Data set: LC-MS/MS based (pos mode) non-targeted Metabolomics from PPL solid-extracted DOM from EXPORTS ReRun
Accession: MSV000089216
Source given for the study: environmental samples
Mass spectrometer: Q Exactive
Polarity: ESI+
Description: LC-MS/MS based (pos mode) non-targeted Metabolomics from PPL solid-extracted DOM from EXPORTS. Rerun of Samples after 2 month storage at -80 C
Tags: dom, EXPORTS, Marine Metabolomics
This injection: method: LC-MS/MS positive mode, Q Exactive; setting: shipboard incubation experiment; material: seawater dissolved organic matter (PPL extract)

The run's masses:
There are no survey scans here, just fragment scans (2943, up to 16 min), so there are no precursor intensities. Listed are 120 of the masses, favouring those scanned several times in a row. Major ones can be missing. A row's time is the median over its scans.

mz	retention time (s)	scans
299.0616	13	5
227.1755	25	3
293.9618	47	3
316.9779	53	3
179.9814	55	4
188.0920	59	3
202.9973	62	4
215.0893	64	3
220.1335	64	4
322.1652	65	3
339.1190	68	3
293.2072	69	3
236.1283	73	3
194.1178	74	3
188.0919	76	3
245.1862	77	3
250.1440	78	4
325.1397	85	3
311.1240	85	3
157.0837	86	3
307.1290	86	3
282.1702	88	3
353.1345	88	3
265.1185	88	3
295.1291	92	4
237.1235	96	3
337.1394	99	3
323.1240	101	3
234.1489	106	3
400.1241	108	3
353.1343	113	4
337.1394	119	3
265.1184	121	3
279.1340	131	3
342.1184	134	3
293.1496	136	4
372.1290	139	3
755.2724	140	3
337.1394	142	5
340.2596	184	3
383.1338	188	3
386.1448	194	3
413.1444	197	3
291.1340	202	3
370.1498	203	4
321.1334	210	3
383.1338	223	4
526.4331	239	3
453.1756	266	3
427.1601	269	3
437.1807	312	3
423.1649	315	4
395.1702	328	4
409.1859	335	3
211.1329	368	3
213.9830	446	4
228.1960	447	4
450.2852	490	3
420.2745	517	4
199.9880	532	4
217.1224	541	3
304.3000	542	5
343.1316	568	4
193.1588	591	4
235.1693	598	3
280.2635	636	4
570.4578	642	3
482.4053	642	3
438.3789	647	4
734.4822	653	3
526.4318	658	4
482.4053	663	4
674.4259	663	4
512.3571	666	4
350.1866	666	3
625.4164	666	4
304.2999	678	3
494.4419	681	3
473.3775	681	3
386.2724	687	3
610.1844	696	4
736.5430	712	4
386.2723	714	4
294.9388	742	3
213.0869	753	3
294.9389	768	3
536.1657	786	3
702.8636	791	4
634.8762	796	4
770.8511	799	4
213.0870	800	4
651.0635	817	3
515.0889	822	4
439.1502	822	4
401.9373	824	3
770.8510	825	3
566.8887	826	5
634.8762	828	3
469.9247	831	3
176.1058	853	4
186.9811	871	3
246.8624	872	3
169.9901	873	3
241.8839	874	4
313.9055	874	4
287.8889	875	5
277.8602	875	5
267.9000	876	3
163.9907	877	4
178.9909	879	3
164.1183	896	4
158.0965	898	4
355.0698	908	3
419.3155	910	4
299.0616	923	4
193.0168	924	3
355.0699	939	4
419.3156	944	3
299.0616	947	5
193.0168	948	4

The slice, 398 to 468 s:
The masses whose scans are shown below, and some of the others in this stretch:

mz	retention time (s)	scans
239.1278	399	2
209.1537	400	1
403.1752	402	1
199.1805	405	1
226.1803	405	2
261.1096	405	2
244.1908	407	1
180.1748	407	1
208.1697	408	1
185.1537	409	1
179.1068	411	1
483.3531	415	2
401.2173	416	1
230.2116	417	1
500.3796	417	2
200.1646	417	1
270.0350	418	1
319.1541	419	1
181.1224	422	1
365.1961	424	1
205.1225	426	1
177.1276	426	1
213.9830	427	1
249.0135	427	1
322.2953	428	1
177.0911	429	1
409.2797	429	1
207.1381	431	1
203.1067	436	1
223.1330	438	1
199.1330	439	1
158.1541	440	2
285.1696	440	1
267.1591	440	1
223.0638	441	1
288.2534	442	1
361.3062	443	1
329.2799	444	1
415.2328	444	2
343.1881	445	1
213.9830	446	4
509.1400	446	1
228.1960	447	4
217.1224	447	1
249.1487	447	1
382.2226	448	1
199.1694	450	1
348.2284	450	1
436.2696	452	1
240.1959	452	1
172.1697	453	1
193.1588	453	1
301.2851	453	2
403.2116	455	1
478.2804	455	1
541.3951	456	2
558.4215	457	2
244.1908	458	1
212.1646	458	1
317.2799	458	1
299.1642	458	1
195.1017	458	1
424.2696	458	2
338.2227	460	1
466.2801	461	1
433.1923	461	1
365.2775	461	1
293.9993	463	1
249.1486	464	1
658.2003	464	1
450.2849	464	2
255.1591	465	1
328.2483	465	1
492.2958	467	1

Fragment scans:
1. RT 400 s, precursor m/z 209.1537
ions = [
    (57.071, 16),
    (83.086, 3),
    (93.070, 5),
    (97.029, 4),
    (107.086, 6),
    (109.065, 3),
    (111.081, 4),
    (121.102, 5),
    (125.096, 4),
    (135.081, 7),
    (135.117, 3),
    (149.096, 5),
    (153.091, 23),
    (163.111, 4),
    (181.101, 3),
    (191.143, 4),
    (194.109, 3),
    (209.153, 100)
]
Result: Ion formula C13H21O2+; adduct and structure open. Confidence 1.00.
Annotated peaks: 57.071: C4H9+; 83.086: C6H11+; 93.070: C7H9+; 97.029: C5H5O2+; 107.086: C8H11+; 109.065: C7H9O+; 111.081: C7H11O+ (loss of C6H10O); 121.102: C9H13+ (loss of C4H8O2); 125.096: C8H13O+ (loss of C5H8O); 135.081: C9H11O+ (loss of C4H10O); 135.117: C10H15+ (loss of C3H6O2); 149.096: C10H13O+ (loss of C3H8O); 153.091: C9H13O2+ (loss of C4H8); 163.111: C11H15O+ (loss of C2H6O); 191.143: C13H19O+ (loss of H2O); 209.153: C13H21O2+ (precursor)

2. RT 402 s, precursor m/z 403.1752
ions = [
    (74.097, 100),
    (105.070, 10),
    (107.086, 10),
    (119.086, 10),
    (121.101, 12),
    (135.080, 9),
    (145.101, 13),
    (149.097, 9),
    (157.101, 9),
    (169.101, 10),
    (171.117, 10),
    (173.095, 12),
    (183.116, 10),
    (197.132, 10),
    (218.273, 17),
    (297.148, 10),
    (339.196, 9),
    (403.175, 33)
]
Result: Best ion formula, uncertain: C22H27O7+. Some main peaks are unassigned, so the spectrum may be mixed.

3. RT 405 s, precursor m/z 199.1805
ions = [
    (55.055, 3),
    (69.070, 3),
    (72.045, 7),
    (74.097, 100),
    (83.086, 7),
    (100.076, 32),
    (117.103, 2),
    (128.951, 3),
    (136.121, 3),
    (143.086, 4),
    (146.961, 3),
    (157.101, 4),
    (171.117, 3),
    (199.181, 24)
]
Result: Likely formula C11H22N2O ([M+H]+, ion C11H23N2O+). Confidence 0.94. Class: Organic carbonic acids and derivatives.
Annotated peaks: 72.045: C3H6NO+; 74.097: C4H12N+; 83.086: C6H11+; 100.076: C5H10NO+ (loss of C6H13N); 199.181: C11H23N2O+ (precursor)
Chance of each structure for C11H22N2O [M+H]+: 3-cyclohexyl-1,1-diethylurea, CCN(CC)C(=O)NC1CCCCC1: 0.20; none of these: 0.80

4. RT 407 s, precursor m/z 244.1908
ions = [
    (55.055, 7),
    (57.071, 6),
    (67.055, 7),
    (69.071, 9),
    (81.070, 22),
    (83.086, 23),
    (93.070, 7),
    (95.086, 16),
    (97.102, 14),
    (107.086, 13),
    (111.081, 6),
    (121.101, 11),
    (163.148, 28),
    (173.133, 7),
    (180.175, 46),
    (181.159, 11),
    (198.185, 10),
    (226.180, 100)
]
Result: Likely formula C13H25NO3 ([M+H]+, ion C13H26NO3+). Confidence 0.98. Class: Fatty Acyls.
Annotated peaks: 55.055: C4H7+; 57.071: C4H9+; 67.055: C5H7+; 69.071: C5H9+; 81.070: C6H9+; 83.086: C6H11+; 93.070: C7H9+; 95.086: C7H11+; 97.102: C7H13+; 107.086: C8H11+; 111.081: C7H11O+; 121.101: C9H13+; 163.148: C12H19+; 173.133: C13H17+; 180.175: C12H22N+ (loss of CH2O2 + H2O); 181.159: C12H21O+ (loss of CH5NO2); 198.185: C12H24NO+ (loss of CH2O2); 226.180: C13H24NO2+ (loss of H2O)
Chance of each structure for C13H25NO3 [M+H]+: 13-amino-13-oxotridecanoic acid, NC(=O)CCCCCCCCCCCC(=O)O (in silico): 0.21; none of these: 0.79

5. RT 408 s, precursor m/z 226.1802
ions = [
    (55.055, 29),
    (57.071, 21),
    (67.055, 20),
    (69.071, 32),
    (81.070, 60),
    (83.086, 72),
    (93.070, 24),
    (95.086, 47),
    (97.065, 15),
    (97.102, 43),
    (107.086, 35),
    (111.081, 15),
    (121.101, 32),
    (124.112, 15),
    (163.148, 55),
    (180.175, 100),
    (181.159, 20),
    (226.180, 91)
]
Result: Comes out with scan 4, and together they fit one molecule, C13H25NO3, as [M+H]+ there and [M+H-H2O]+ here. So this ion is probably C13H24NO2+.
Annotated peaks: 55.055: C4H7+; 57.071: C4H9+; 67.055: C5H7+; 69.071: C5H9+; 81.070: C6H9+; 83.086: C6H11+; 93.070: C7H9+; 95.086: C7H11+; 97.065: C6H9O+; 97.102: C7H13+; 107.086: C8H11+; 111.081: C7H11O+; 121.101: C9H13+; 124.112: C8H14N+; 163.148: C12H19+ (loss of CH5NO2); 180.175: C12H22N+ (loss of CH2O2); 181.159: C12H21O+ (loss of CH3NO); 226.180: C13H24NO2+ (precursor)

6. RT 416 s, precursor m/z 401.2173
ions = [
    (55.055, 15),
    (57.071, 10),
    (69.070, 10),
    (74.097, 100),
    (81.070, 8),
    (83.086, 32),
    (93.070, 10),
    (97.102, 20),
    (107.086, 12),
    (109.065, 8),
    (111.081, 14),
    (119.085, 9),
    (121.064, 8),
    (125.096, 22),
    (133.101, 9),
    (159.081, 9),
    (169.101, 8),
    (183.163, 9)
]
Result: Small ions: 159.081 C11H11O+, 133.101 C10H13+, 119.085 C9H11+, 111.081 C7H11O+, 109.065 C7H9O+, 107.086 C8H11+, 97.102 C7H13+, 93.070 C7H9+, 81.070 C6H9+, 74.097 C4H12N+, 69.070 C5H9+. No formula scored well. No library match.

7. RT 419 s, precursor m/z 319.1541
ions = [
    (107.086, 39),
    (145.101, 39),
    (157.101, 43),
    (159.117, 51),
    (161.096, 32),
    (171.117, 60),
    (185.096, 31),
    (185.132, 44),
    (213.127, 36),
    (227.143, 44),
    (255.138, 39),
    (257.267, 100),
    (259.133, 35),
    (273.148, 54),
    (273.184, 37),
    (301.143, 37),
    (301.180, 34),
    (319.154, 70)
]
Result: Likely formula C18H22O5 ([M+H]+, ion C18H23O5+). Confidence 0.83.
Annotated peaks: 107.086: C8H11+; 145.101: C11H13+; 157.101: C12H13+; 159.117: C12H15+; 161.096: C11H13O+; 171.117: C13H15+; 185.132: C14H17+; 227.143: C16H19O+ (loss of C2H4O4); 255.138: C17H19O2+ (loss of CH2O2 + H2O); 319.154: C18H23O5+ (precursor)

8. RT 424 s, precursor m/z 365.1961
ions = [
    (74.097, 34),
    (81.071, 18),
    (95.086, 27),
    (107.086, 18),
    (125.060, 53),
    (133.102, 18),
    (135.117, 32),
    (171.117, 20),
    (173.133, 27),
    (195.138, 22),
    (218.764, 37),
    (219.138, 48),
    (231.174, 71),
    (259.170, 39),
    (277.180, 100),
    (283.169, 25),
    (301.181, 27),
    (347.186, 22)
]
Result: Likely formula C20H28O6 ([M+H]+, ion C20H29O6+). Confidence 0.86.
Annotated peaks: 81.071: C6H9+; 95.086: C7H11+; 107.086: C8H11+; 125.060: C7H9O2+; 133.102: C10H13+; 135.117: C10H15+; 171.117: C13H15+; 173.133: C13H17+; 195.138: C12H19O2+; 219.138: C14H19O2+; 231.174: C16H23O+; 259.170: C17H23O2+; 277.180: C17H25O3+ (loss of C3H4O3); 301.181: C19H25O3+ (loss of CH2O2 + H2O); 347.186: C20H27O5+ (loss of H2O)

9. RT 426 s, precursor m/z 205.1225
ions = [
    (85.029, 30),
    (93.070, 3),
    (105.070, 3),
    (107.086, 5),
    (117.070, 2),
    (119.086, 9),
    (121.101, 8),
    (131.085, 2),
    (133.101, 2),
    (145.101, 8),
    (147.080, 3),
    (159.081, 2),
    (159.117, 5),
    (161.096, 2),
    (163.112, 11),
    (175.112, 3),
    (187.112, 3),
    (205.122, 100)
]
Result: Ion formula C13H17O2+; adduct and structure open. Confidence 1.00.
Annotated peaks: 85.029: C4H5O2+; 93.070: C7H9+; 105.070: C8H9+; 107.086: C8H11+ (loss of C5H6O2); 117.070: C9H9+ (loss of C4H8O2); 119.086: C9H11+ (loss of C4H6O2); 121.101: C9H13+ (loss of C4H4O2); 131.085: C10H11+ (loss of C3H6O2); 133.101: C10H13+ (loss of C3H4O2); 145.101: C11H13+ (loss of C2H4O2); 147.080: C10H11O+ (loss of C3H6O); 159.081: C11H11O+ (loss of C2H6O); 159.117: C12H15+ (loss of CH2O2); 161.096: C11H13O+ (loss of C2H4O); 163.112: C11H15O+ (loss of C2H2O); 175.112: C12H15O+ (loss of CH2O); 187.112: C13H15O+ (loss of H2O); 205.122: C13H17O2+ (precursor)

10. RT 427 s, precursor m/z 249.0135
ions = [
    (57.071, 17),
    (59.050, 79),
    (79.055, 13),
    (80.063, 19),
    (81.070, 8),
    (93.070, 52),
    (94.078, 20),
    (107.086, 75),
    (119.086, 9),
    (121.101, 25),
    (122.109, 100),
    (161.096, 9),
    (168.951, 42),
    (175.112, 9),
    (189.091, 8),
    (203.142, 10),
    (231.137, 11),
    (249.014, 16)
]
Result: No formula scored well. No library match.

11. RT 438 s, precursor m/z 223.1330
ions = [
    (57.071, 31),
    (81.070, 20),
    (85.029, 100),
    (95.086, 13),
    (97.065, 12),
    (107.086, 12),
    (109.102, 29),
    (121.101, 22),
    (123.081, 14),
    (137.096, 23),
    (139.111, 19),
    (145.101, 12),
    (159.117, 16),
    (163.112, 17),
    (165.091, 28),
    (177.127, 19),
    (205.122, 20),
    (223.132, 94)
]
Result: Mass differences fit CH2O2 to 177.127, C2H4O2 to 163.112, CH2O2 + H2O to 159.117. Small ions: 159.117 C12H15+, 145.101 C11H13+, 137.096 C9H13O+, 123.081 C8H11O+, 109.102 C8H13+, 107.086 C8H11+, 97.065 C6H9O+, 95.086 C7H11+, 85.029 C4H5O2+, 81.070 C6H9+. No formula scored well. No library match.

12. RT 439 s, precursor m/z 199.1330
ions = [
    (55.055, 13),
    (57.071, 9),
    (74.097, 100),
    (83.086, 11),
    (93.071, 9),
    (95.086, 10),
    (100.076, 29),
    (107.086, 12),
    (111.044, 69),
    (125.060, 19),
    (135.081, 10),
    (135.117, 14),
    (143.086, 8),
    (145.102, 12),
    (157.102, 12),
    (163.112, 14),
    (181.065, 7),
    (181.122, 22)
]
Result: Likely formula C11H18O3 ([M+H]+, ion C11H19O3+). Confidence 0.93.
Annotated peaks: 55.055: C4H7+; 57.071: C4H9+; 83.086: C6H11+; 93.071: C7H9+; 95.086: C7H11+; 107.086: C8H11+ (loss of C3H8O3); 111.044: C6H7O2+ (loss of C5H12O); 125.060: C7H9O2+ (loss of C4H10O); 135.081: C9H11O+; 135.117: C10H15+ (loss of CH2O2 + H2O); 145.102: C11H13+ (loss of 3 H2O); 163.112: C11H15O+ (loss of 2 H2O); 181.122: C11H17O2+ (loss of H2O)

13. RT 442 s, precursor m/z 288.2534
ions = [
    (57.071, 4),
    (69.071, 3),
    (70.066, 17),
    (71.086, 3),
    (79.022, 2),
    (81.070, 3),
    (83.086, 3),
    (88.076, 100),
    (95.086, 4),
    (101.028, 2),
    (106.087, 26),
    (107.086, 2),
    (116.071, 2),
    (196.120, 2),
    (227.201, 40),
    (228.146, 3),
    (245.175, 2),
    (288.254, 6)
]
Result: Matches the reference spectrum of Lauryl diethanolamide. Formula C16H33NO3, ion [M+H]+, structure CCCCCCCCCCCC(=O)N(CCO)CCO. The spectrum does not place double bonds or branches. (Fatty Acyls).
Annotated peaks: 70.066: C4H8N+; 71.086: C5H11+; 81.070: C6H9+; 83.086: C6H11+; 88.076: C4H10NO+; 95.086: C7H11+; 106.087: C4H12NO2+; 227.201: C14H27O2+ (loss of C2H7NO); 288.254: C16H34NO3+ (precursor)

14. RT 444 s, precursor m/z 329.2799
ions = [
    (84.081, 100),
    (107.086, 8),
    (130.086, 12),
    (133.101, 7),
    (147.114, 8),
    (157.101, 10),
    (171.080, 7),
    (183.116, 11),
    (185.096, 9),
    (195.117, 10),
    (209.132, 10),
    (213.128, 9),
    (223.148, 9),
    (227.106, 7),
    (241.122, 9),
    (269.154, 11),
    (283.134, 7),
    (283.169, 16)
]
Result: Likely formula C18H36N2O3 ([M+H]+, ion C18H37N2O3+). Confidence 0.75. Class: Carboxylic acids and derivatives.
Annotated peaks: 84.081: C5H10N+; 107.086: C8H11+; 130.086: C6H12NO2+; 133.101: C10H13+; 147.114: C6H15N2O2+; 157.101: C12H13+
Chance of each structure for C18H36N2O3 [M+H]+: Lauroyl Lysine, CCCCCCCCCCCC(=O)NCCCCC(N)C(=O)O: 0.08; Lys-C12:0, CCCCCCCCCCCC(=O)NC(CCCCN)C(=O)O: 0.05; none of these: 0.87

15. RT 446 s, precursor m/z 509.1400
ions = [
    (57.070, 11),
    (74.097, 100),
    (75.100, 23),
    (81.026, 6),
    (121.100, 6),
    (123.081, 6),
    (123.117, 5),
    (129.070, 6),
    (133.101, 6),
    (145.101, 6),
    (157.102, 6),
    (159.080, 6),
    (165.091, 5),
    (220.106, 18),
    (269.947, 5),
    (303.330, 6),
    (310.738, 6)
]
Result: Small ions: 157.102 C12H13+, 133.101 C10H13+, 129.070 C10H9+, 123.081 C8H11O+, 74.097 C4H12N+, 57.070 C4H9+. No formula scored well. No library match.

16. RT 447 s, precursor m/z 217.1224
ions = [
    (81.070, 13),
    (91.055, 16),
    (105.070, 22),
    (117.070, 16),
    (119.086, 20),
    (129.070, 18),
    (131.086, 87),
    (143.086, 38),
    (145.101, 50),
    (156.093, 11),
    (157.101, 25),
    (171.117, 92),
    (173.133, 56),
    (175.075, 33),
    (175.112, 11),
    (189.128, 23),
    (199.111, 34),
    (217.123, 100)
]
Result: Ion formula C14H17O2+; adduct and structure open. Confidence 1.00.
Annotated peaks: 81.070: C6H9+; 91.055: C7H7+; 105.070: C8H9+; 117.070: C9H9+; 119.086: C9H11+ (loss of C5H6O2); 129.070: C10H9+ (loss of C4H8O2); 131.086: C10H11+ (loss of C4H6O2); 143.086: C11H11+ (loss of C3H6O2); 145.101: C11H13+ (loss of C3H4O2); 156.093: C12H12+•; 157.101: C12H13+ (loss of C2H4O2); 171.117: C13H15+ (loss of CH2O2); 173.133: C13H17+ (loss of CO2); 175.075: C11H11O2+ (loss of C3H6); 175.112: C12H15O+ (loss of C2H2O); 189.128: C13H17O+ (loss of CO); 199.111: C14H15O+ (loss of H2O); 217.123: C14H17O2+ (precursor)

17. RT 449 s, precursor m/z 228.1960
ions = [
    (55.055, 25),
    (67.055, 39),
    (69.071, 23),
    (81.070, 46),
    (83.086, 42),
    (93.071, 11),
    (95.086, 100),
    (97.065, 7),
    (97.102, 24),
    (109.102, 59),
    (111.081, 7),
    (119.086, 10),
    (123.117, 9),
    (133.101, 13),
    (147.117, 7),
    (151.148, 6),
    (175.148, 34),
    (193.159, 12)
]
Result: Ion formula C13H26NO2+; adduct and structure open. Confidence 1.00. Class: Fatty Acyls.
Annotated peaks: 55.055: C4H7+; 67.055: C5H7+; 69.071: C5H9+; 81.070: C6H9+; 83.086: C6H11+; 93.071: C7H9+; 95.086: C7H11+; 97.065: C6H9O+; 97.102: C7H13+; 109.102: C8H13+; 111.081: C7H11O+; 119.086: C9H11+; 123.117: C9H15+; 133.101: C10H13+; 147.117: C11H15+; 151.148: C11H19+ (loss of C2H7NO2); 175.148: C13H19+ (loss of 2 H2O + NH3); 193.159: C13H21O+ (loss of H2O + NH3)

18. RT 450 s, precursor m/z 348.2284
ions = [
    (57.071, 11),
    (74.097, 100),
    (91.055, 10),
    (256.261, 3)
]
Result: Formula candidates: C19H30N3O3+, score 0.89. If right, neutral C19H29N3O3, [M+H]+. Under C19H30N3O3+: fragments: 91.055 C7H7+, 74.097 C4H12N+, 57.071 C4H9+. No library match.

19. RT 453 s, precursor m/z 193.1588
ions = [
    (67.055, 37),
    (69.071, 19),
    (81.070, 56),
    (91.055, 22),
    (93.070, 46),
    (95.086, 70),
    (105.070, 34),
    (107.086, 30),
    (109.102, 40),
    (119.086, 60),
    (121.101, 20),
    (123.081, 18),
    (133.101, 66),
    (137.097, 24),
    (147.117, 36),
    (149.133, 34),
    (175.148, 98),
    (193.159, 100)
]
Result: Ion formula C13H21O+; adduct and structure open. May be an in-source fragment. Confidence 1.00.
Annotated peaks: 67.055: C5H7+; 69.071: C5H9+; 81.070: C6H9+; 91.055: C7H7+; 93.070: C7H9+; 95.086: C7H11+ (loss of C6H10O); 105.070: C8H9+ (loss of C5H12O); 107.086: C8H11+ (loss of C5H10O); 109.102: C8H13+ (loss of C5H8O); 119.086: C9H11+ (loss of C4H10O); 121.101: C9H13+ (loss of C4H8O); 123.081: C8H11O+ (loss of C5H10); 133.101: C10H13+ (loss of C3H8O); 137.097: C9H13O+ (loss of C4H8); 147.117: C11H15+ (loss of C2H6O); 149.133: C11H17+ (loss of C2H4O); 175.148: C13H19+ (loss of H2O); 193.159: C13H21O+ (precursor)

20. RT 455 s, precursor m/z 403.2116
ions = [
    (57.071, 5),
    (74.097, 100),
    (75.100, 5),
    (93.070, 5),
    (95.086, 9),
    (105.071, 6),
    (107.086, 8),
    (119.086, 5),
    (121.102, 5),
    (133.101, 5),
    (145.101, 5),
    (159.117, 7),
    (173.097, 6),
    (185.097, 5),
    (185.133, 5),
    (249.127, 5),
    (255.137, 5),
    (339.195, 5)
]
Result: Small ions: 159.117 C12H15+, 145.101 C11H13+, 133.101 C10H13+, 121.102 C9H13+, 107.086 C8H11+, 95.086 C7H11+, 93.070 C7H9+, 74.097 C4H12N+. No formula scored well. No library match.

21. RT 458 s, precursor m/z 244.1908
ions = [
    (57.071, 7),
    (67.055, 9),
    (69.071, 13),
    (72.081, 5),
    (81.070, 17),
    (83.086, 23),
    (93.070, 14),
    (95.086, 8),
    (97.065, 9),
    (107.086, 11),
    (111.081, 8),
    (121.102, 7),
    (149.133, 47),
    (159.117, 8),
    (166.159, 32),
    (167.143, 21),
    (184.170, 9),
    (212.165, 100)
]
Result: Likely formula C13H25NO3 ([M+H]+, ion C13H26NO3+). Confidence 0.98. Class: Fatty Acyls.
Annotated peaks: 57.071: C4H9+; 67.055: C5H7+; 69.071: C5H9+; 72.081: C4H10N+; 81.070: C6H9+; 83.086: C6H11+; 93.070: C7H9+; 95.086: C7H11+; 97.065: C6H9O+; 107.086: C8H11+; 111.081: C7H11O+; 121.102: C9H13+; 149.133: C11H17+; 159.117: C12H15+; 166.159: C11H20N+ (loss of C2H6O3); 167.143: C11H19O+ (loss of C2H7NO2); 184.170: C11H22NO+ (loss of C2H4O2); 212.165: C12H22NO2+ (loss of CH4O)

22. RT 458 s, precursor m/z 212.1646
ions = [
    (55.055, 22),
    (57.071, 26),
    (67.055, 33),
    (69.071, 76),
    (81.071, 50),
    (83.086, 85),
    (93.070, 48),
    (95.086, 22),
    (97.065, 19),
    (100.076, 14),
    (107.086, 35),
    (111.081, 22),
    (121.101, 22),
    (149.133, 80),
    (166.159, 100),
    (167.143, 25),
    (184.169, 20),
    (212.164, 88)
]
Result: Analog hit: Dodecanedioic acid | O=C(O)CCCCCCCCCCC(=O)O | [M+H-H2O]+ | delta -0.9840 | +HN -O. That gives C12H22NO2+. Most simply O replaced by NH (such as acid to amide), position undetermined. The link is tentative.
Annotated peaks: 55.055: C4H7+; 57.071: C4H9+; 67.055: C5H7+; 69.071: C5H9+; 81.071: C6H9+; 83.086: C6H11+; 93.070: C7H9+; 95.086: C7H11+; 97.065: C6H9O+; 107.086: C8H11+; 111.081: C7H11O+; 121.101: C9H13+ (loss of C3H9NO2); 149.133: C11H17+ (loss of CH5NO2); 166.159: C11H20N+ (loss of CH2O2); 167.143: C11H19O+ (loss of CH3NO); 212.164: C12H22NO2+ (precursor)

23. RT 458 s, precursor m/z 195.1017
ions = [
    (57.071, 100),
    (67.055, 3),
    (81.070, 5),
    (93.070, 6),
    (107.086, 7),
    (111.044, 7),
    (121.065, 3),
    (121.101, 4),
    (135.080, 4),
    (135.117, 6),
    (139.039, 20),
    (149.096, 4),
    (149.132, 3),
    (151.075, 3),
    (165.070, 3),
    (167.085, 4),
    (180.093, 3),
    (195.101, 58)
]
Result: Likely formula C11H14O3 ([M+H]+, ion C11H15O3+). Confidence 0.94.
Annotated peaks: 57.071: C4H9+; 81.070: C6H9+; 93.070: C7H9+; 107.086: C8H11+ (loss of C3H4O3); 111.044: C6H7O2+ (loss of C5H8O); 135.080: C9H11O+ (loss of C2H4O2); 139.039: C7H7O3+ (loss of C4H8); 149.096: C10H13O+ (loss of CH2O2); 195.101: C11H15O3+ (precursor)

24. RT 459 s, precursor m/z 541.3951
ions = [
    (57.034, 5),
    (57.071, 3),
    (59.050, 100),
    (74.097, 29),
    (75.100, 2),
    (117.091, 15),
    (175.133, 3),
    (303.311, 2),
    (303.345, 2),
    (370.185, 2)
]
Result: [M+H]+ of C27H56O10, probably PPG (9), CC(O)COC(C)COC(C)COC(C)COC(C)COC(C)COC(C)COC(C)COC(C)CO. Confidence 0.72. Class: Organooxygen compounds.
Annotated peaks: 57.034: C3H5O+; 59.050: C3H7O+; 117.091: C6H13O2+
Chance of each structure for C27H56O10 [M+H]+: PPG (9), CC(O)COC(C)COC(C)COC(C)COC(C)COC(C)COC(C)COC(C)COC(C)CO: 0.72; none of these: 0.28

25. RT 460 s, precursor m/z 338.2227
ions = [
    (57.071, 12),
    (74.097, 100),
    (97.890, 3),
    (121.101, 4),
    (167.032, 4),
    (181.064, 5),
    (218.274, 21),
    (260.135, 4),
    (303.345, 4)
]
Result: Best ion formula, uncertain: C21H28N3O+. Confidence 0.66.
Annotated peaks: 57.071: C4H9+; 74.097: C4H12N+

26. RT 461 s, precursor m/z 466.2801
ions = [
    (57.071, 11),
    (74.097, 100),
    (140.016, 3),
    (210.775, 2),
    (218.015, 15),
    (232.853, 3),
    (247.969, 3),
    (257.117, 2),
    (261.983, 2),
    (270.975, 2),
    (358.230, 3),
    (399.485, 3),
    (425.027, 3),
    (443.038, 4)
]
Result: Best ion formula, uncertain: C25H40NO7+. This ion alone may not settle the call. Confidence 0.66.
Annotated peaks: 57.071: C4H9+; 74.097: C4H12N+

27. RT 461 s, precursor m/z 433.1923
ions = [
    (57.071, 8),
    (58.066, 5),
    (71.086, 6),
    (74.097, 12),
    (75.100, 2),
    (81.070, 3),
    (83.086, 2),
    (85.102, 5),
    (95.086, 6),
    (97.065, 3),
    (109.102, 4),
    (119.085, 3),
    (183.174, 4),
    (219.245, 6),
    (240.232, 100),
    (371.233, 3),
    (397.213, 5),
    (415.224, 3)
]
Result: Small ions: 95.086 C7H11+, 74.097 C4H12N+, 71.086 C5H11+. No formula scored well. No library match.

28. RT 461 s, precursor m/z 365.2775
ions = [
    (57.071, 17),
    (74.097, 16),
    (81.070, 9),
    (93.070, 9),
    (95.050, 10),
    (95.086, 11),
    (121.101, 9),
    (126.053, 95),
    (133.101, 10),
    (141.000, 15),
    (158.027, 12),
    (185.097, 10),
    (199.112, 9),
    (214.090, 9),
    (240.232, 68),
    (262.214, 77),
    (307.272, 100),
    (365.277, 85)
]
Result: Best ion formula, uncertain: C19H38N2NaO3+. Confidence 0.90. Class: Carboxylic acids and derivatives.
Annotated peaks: 57.071: C4H9+; 74.097: C4H12N+; 81.070: C6H9+; 93.070: C7H9+; 95.050: C6H7O+; 95.086: C7H11+; 121.101: C9H13+; 126.053: C4H9NNaO2+; 133.101: C10H13+; 240.232: C15H30NO+; 365.277: C19H38N2NaO3+ (precursor)

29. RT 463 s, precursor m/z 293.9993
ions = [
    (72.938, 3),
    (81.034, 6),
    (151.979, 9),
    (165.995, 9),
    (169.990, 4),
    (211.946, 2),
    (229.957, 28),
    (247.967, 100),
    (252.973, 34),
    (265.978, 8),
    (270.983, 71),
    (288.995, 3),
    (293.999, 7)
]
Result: Reads as inorganic or metal-containing ion. Confidence 0.80.

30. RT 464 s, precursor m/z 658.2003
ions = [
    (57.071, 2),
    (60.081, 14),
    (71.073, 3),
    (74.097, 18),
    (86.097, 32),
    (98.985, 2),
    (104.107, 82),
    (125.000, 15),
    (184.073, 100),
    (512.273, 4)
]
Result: Small ions: 104.107 C5H14NO+, 86.097 C5H12N+, 74.097 C4H12N+. Often a marker: 104.107 (choline); isomers are possible. Formula candidates: C23H43NNaO15P2+, score 0.16. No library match.

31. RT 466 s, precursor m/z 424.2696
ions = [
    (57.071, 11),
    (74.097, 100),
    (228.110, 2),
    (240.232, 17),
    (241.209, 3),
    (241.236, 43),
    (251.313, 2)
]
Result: Best ion formula, uncertain: C23H38NO6+. This scan alone may not settle the call. Confidence 0.87.
Annotated peaks: 57.071: C4H9+; 74.097: C4H12N+; 240.232: C15H30NO+

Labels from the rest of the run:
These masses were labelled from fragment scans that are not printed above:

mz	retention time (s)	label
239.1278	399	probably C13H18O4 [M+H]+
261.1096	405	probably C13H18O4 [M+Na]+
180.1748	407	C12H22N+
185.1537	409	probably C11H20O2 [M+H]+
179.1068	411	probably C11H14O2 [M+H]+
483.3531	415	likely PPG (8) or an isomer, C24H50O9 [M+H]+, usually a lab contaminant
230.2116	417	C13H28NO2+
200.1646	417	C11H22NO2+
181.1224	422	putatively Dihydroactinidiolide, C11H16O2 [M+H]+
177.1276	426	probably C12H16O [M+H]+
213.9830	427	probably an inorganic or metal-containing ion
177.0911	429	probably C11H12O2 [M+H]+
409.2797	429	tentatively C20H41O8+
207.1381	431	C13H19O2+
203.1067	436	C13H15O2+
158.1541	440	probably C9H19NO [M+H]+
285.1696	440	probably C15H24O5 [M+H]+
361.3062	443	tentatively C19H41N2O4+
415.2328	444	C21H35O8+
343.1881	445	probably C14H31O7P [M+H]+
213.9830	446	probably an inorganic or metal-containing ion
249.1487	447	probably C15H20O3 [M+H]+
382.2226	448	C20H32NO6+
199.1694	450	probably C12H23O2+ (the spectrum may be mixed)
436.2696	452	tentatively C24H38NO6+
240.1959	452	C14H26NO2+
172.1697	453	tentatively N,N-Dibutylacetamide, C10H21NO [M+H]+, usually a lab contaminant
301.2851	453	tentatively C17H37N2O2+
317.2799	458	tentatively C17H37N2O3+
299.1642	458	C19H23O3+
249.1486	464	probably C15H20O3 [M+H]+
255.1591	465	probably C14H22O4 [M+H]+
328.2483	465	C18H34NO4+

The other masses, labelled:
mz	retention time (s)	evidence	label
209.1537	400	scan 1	C13H21O2+
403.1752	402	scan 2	tentatively C22H27O7+ (the spectrum may be mixed)
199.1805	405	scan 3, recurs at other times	probably C11H22N2O [M+H]+ (perhaps background, or a peak's tail)
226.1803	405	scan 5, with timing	probably [M+H-H2O]+ of the molecule that gives 244.1908 (C13H25NO3)
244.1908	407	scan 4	probably C13H25NO3 [M+H]+
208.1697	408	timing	probably [M+H-2H2O]+ of the molecule that gives 244.1908 (C13H25NO3)
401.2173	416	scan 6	unassigned
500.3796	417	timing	probably [M+NH4]+ of the molecule that gives 483.3531 (likely PPG (8) or an isomer), usually a lab contaminant
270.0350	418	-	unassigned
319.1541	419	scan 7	probably C18H22O5 [M+H]+
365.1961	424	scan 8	probably C20H28O6 [M+H]+
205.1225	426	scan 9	C13H17O2+
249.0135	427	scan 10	unassigned
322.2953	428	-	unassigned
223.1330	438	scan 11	unassigned
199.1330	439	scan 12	probably C11H18O3 [M+H]+
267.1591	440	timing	probably [M+H-H2O]+ of the molecule that gives 285.1696 (C15H24O5)
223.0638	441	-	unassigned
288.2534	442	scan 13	putatively Lauryl diethanolamide or an isomer, C16H33NO3 [M+H]+, usually a lab contaminant
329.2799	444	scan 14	probably C18H36N2O3 [M+H]+
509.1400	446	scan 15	unassigned
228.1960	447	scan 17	C13H26NO2+
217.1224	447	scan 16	C14H17O2+
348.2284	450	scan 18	unassigned
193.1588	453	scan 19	C13H21O+
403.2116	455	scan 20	unassigned
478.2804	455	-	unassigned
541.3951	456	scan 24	likely PPG (9), C27H56O10 [M+H]+, usually a lab contaminant
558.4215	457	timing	probably [M+NH4]+ of the molecule that gives 541.3951 (likely PPG (9)), usually a lab contaminant
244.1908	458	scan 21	probably C13H25NO3 [M+H]+
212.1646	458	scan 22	C12H22NO2+
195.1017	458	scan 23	probably C11H14O3 [M+H]+
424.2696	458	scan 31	tentatively C23H38NO6+
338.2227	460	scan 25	tentatively C21H28N3O+
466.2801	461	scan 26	tentatively C25H40NO7+
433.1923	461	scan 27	unassigned
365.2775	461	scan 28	tentatively C19H38N2NaO3+
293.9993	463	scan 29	probably an inorganic or metal-containing ion
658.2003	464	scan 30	unassigned
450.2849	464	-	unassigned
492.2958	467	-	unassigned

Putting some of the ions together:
- At 407 s, 3 masses probably come from one molecule, C13H25NO3: 244.1908 [M+H]+, 226.1803 [M+H-H2O]+ and 208.1697 [M+H-2H2O]+.
- At 415 s, 2 masses probably come from one molecule, likely PPG (8) or an isomer (C24H50O9), usually a lab contaminant: 483.3531 [M+H]+ and 500.3796 [M+NH4]+.
- At 440 s, 2 masses probably come from one molecule, C15H24O5: 285.1696 [M+H]+ and 267.1591 [M+H-H2O]+.
- At 456 s, 2 masses probably come from one molecule, likely PPG (9) (C27H56O10), usually a lab contaminant: 541.3951 [M+H]+ and 558.4215 [M+NH4]+.